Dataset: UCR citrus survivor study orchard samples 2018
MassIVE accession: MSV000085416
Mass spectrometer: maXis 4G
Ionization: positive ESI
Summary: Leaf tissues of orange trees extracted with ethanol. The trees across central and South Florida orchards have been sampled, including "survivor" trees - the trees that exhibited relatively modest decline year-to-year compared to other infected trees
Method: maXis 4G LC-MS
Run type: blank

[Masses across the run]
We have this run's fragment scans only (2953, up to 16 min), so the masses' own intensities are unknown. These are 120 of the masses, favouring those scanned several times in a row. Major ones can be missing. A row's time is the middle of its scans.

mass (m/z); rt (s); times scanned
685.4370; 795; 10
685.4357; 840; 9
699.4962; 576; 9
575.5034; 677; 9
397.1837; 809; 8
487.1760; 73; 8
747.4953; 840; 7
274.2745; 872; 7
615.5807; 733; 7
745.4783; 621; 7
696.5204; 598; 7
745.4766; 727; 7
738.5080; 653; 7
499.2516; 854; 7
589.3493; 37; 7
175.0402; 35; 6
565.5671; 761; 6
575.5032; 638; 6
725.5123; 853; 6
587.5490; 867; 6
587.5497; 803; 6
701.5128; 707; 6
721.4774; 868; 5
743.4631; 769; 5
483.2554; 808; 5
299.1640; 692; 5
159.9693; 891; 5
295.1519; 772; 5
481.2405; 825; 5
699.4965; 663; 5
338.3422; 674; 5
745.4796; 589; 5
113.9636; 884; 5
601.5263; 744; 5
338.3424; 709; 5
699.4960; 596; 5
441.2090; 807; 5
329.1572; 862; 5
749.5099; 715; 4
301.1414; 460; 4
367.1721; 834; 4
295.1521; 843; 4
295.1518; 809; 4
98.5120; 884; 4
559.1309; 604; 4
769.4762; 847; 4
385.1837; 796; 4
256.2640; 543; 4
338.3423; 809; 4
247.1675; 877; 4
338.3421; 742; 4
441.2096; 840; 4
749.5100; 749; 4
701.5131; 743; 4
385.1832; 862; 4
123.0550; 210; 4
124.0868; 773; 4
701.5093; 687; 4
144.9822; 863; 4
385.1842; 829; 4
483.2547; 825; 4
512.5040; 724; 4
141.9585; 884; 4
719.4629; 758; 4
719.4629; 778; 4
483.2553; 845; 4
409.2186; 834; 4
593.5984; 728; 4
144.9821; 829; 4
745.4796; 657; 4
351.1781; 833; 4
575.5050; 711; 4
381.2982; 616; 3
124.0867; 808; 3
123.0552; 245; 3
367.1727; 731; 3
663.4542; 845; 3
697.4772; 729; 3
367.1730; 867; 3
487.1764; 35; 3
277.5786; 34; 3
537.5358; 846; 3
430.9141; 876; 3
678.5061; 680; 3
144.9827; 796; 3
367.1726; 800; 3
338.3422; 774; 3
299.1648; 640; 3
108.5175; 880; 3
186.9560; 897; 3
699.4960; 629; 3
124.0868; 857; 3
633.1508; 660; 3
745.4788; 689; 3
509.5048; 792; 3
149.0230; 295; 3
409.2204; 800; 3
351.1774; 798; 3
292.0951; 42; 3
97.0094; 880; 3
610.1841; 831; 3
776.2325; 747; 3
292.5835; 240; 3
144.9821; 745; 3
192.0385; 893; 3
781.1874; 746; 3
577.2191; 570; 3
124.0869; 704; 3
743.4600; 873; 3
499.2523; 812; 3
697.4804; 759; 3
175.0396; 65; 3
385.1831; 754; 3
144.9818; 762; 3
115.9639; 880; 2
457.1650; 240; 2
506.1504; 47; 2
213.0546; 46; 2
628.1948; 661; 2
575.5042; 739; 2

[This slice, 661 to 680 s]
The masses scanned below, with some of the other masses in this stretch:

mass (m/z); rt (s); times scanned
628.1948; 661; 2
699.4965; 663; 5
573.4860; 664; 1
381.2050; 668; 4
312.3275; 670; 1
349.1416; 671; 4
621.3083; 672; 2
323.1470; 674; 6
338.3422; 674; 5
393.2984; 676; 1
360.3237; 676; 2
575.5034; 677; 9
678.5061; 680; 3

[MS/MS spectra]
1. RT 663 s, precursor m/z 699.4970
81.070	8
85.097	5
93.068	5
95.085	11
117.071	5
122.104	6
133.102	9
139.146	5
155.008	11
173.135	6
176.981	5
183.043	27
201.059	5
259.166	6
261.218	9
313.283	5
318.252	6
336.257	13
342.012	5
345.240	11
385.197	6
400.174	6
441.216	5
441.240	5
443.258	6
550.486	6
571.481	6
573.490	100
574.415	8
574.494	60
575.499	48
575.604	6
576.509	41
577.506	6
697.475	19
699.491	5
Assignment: Likely formula C39H71O8P ([M+H]+, ion C39H72O8P+). A better scan would help confirm this.
Possible structures for C39H71O8P [M+H]+ (probability): CCC=CCC=CCC=CCCCCCCCC(=O)OC(COC(=O)CCCCCCCCCCCCCCC)COP(=O)(O)OCC (11%) | CCCC=CCCCCCCCC(=O)OCC(COP(=O)(O)OCC)OC(=O)CCCCCCCCCC=CCC=CCCCCCC (6%) | CCCCC=CCCCCCCCC(=O)OCC(COP(=O)(O)OCC)OC(=O)CCCCCCCCCC=CCC=CCCCCC (6%) | CCCCC=CCC=CCCCCCCCC(=O)OC(COC(=O)CCCCCCCC=CCCCCCCC)COP(=O)(O)OCC (5%) | CCC=CCC=CCC=CCCCCCCCCCC(=O)OC(COC(=O)CCCCCCCCCCCCC)COP(=O)(O)OCC (5%) | not listed (67%)

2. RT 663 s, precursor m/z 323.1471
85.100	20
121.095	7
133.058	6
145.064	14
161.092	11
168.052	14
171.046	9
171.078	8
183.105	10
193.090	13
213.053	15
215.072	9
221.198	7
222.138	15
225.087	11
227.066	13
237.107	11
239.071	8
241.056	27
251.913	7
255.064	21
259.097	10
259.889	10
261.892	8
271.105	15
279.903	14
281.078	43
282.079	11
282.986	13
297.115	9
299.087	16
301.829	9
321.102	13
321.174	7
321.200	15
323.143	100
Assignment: Small ions: 161.092 C6H13N2O3+, 85.100 C6H13+.

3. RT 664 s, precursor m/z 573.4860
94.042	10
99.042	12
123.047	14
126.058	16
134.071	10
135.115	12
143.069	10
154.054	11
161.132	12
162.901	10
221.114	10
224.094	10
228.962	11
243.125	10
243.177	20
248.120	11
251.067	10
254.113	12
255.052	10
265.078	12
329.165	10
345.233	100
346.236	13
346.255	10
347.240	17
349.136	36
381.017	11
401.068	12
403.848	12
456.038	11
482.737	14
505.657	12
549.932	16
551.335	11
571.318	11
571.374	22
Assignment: Small ions: 161.132 C12H17+, 134.071 C7H8N3+.

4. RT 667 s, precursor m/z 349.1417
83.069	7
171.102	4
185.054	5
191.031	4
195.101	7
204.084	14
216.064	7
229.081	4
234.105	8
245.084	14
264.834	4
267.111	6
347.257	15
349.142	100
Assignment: Ion formula C20H22NaO4+; adduct and structure open. This ion alone may not settle the call.

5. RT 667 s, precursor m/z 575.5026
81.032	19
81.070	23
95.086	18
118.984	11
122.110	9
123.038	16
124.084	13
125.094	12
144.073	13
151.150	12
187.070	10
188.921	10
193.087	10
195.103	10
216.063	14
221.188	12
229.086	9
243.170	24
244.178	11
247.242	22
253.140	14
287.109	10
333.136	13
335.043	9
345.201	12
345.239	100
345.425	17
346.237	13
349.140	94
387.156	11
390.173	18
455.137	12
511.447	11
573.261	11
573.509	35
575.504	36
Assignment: Small ions: 95.086 C7H11+, 81.070 C6H9+.

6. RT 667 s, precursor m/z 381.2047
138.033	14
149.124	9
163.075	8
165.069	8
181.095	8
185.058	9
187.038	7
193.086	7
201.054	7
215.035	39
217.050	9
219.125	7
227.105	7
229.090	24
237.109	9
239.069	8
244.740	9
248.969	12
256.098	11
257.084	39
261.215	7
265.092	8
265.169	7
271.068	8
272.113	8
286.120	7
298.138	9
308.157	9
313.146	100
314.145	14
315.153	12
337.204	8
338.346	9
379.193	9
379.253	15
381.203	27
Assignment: Tentative composition C24H29O4+. A better scan would help confirm this.

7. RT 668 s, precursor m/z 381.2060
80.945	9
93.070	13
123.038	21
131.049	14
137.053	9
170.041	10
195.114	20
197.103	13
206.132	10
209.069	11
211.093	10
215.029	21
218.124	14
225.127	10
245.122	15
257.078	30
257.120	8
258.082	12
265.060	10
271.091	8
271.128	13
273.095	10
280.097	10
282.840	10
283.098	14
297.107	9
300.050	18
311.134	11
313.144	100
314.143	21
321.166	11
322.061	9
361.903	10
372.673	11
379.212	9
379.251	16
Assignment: Losses from the precursor: C5H8 to 313.144. Tentative composition C24H29O4+. Some main peaks are unassigned, so the spectrum may be mixed.

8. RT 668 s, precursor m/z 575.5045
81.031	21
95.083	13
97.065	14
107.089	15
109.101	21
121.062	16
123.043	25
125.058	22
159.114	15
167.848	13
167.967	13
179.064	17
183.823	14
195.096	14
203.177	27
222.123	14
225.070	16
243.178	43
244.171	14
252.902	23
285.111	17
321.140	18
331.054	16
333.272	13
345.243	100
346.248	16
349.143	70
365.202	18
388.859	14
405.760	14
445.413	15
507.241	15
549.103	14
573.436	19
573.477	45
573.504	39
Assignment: Small ions: 109.101 C8H13+, 97.065 C6H9O+.

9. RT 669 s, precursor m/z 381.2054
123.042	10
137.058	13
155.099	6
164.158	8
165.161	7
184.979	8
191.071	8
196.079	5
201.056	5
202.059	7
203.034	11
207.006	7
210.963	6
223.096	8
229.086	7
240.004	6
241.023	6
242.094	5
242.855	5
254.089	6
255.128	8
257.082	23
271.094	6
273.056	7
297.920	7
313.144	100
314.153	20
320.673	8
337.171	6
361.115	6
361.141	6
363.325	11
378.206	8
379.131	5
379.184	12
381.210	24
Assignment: Likely formula C24H28O4 ([M+H]+, ion C24H29O4+). Likely class: Coumarins and derivatives. A better scan would help confirm this.
Possible structures for C24H28O4 [M+H]+ (probability): Ponfolin, C=CC(C)(C)Oc1c2c(c(C(C)(C)C=C)c3oc(=O)ccc13)OC(C)(C)C=C2 (39%) | Clausarin, C=CC(C)(C)c1cc2c(O)c3c(c(C(C)(C)C=C)c2oc1=O)OC(C)(C)C=C3 (5%) | not listed (56%)

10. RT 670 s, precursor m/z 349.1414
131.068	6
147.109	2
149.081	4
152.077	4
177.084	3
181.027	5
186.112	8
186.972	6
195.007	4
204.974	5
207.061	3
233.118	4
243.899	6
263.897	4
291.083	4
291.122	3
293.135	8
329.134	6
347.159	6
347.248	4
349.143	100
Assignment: Ion formula C20H22NaO4+; adduct and structure open. This ion alone may not settle the call.

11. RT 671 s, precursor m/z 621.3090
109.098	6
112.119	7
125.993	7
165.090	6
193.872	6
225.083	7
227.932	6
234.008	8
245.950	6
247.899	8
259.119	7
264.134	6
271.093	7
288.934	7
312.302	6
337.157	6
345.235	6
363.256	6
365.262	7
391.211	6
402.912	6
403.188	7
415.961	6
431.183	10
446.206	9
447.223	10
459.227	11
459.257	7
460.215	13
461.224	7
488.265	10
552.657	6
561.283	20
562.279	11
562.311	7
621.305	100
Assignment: Losses from the precursor: C6H10O5 to 459.257. Tentative composition C37H41N4O5+. A better scan would help confirm this.
Possible structures for C37H40N4O5 [M+H]+ (probability): C=Cc1c(C)c2cc3nc(c4c5[nH]c(cc6nc(cc1[nH]2)C(C)=C6CC)c(C)c5C(=C)C4(O)C(=O)OC)C(CCC(=O)OCC)C3 (21%) | not listed (79%)

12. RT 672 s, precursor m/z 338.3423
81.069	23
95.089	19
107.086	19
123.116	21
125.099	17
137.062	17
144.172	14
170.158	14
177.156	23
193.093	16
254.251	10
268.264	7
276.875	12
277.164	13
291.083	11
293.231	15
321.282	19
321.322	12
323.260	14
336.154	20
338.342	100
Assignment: Ion formula C22H44NO+; adduct and structure open. A better scan would help confirm this. Some main peaks are unassigned, so the spectrum may be mixed.

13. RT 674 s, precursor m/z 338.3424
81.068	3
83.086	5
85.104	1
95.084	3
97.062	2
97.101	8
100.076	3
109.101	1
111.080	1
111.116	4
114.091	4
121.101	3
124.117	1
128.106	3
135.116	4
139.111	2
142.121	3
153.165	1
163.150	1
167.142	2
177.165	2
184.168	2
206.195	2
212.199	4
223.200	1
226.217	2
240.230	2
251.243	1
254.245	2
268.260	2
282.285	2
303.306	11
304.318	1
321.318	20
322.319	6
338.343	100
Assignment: Losses from the precursor: H2O + NH3 to 303.306. Ion formula C22H44NO+; adduct and structure open. A better scan would help confirm this.

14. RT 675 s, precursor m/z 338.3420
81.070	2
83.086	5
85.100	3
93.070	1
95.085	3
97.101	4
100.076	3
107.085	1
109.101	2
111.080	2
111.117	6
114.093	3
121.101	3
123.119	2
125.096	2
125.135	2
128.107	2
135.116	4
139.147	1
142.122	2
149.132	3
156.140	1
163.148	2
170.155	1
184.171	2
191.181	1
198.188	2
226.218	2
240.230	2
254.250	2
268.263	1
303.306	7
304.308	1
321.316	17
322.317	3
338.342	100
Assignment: Losses from the precursor: NH3 to 321.316. Tentatively the lipid FA 22:1 amide (C22H43NO, [M+H]+).

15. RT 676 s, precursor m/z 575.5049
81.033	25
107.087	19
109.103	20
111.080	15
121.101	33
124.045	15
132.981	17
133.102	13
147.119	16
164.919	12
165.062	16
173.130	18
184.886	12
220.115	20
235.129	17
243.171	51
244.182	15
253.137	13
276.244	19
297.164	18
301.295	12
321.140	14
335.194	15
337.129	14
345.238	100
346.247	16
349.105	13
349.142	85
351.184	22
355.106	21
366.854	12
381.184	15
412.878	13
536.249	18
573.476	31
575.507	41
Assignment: Small ions: 133.102 C10H13+, 121.101 C9H13+.

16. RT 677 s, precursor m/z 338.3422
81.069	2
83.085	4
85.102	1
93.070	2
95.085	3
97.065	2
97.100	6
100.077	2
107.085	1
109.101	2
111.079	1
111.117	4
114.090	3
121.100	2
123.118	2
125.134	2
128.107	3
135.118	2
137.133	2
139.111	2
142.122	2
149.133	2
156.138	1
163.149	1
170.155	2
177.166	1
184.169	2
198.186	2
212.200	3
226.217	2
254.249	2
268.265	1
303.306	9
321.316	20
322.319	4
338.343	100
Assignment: Losses from the precursor: NH3 to 321.316, H2O + NH3 to 303.306. Tentatively the lipid FA 22:1 amide (C22H43NO, [M+H]+).

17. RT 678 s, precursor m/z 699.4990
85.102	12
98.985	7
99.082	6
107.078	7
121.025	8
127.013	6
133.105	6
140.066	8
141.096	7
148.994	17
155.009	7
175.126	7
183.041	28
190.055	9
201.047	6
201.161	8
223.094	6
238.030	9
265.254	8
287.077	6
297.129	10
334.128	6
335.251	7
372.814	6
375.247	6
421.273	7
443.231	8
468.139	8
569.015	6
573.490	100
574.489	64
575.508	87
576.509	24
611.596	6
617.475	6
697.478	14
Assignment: Tentative composition C39H72O8P+. A better scan would help confirm this.
Possible structures for C39H71O8P [M+H]+ (probability): CCC=CCC=CCC=CCCCCCCCC(=O)OC(COC(=O)CCCCCCCCCCCCCCC)COP(=O)(O)OCC (14%) | CCCCC=CCC=CCCCCCCCC(=O)OC(COC(=O)CCCCCCCC=CCCCCCCC)COP(=O)(O)OCC (9%) | CCC=CCC=CCC=CCCCCCCCCCC(=O)OC(COC(=O)CCCCCCCCCCCCC)COP(=O)(O)OCC (5%) | CCCC=CCCCCCCCC(=O)OCC(COP(=O)(O)OCC)OC(=O)CCCCCCCCCC=CCC=CCCCCCC (5%) | CCCCC=CCCCCCCCC(=O)OCC(COP(=O)(O)OCC)OC(=O)CCCCCCCCCC=CCC=CCCCCC (3%) | not listed (64%)

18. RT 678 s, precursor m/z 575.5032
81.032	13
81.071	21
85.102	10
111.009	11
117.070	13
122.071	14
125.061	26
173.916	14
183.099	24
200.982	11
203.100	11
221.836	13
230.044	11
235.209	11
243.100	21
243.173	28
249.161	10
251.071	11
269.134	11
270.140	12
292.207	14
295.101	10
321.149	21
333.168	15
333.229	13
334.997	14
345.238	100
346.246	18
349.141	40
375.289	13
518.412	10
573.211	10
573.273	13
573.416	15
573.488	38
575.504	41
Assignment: Small ions: 122.071 C6H8N3+, 117.070 C9H9+.

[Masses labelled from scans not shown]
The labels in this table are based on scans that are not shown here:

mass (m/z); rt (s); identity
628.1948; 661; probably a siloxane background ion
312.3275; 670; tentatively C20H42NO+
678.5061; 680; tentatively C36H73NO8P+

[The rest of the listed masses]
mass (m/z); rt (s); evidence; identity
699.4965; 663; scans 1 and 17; probably C39H71O8P [M+H]+
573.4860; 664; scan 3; unknown
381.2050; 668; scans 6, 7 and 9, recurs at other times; probably C24H28O4 [M+H]+ (perhaps background, or a peak's tail)
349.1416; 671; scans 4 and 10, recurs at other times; probably C20H22NaO4+ (perhaps background, or a peak's tail)
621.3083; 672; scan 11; tentatively C37H41N4O5+
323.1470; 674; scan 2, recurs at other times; unknown (perhaps background, or a peak's tail)
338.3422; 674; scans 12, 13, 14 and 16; tentatively FA 22:1 amide, C22H43NO [M+H]+, usually a lab contaminant
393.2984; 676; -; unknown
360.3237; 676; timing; probably [M+Na]+ of the molecule that gives 338.3422 (tentatively FA 22:1 amide), usually a lab contaminant
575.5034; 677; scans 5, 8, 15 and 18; unknown

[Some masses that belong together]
- At 674 s, 2 masses probably come from one molecule, tentatively FA 22:1 amide (C22H43NO), usually a lab contaminant: 338.3422 [M+H]+ and 360.3237 [M+Na]+.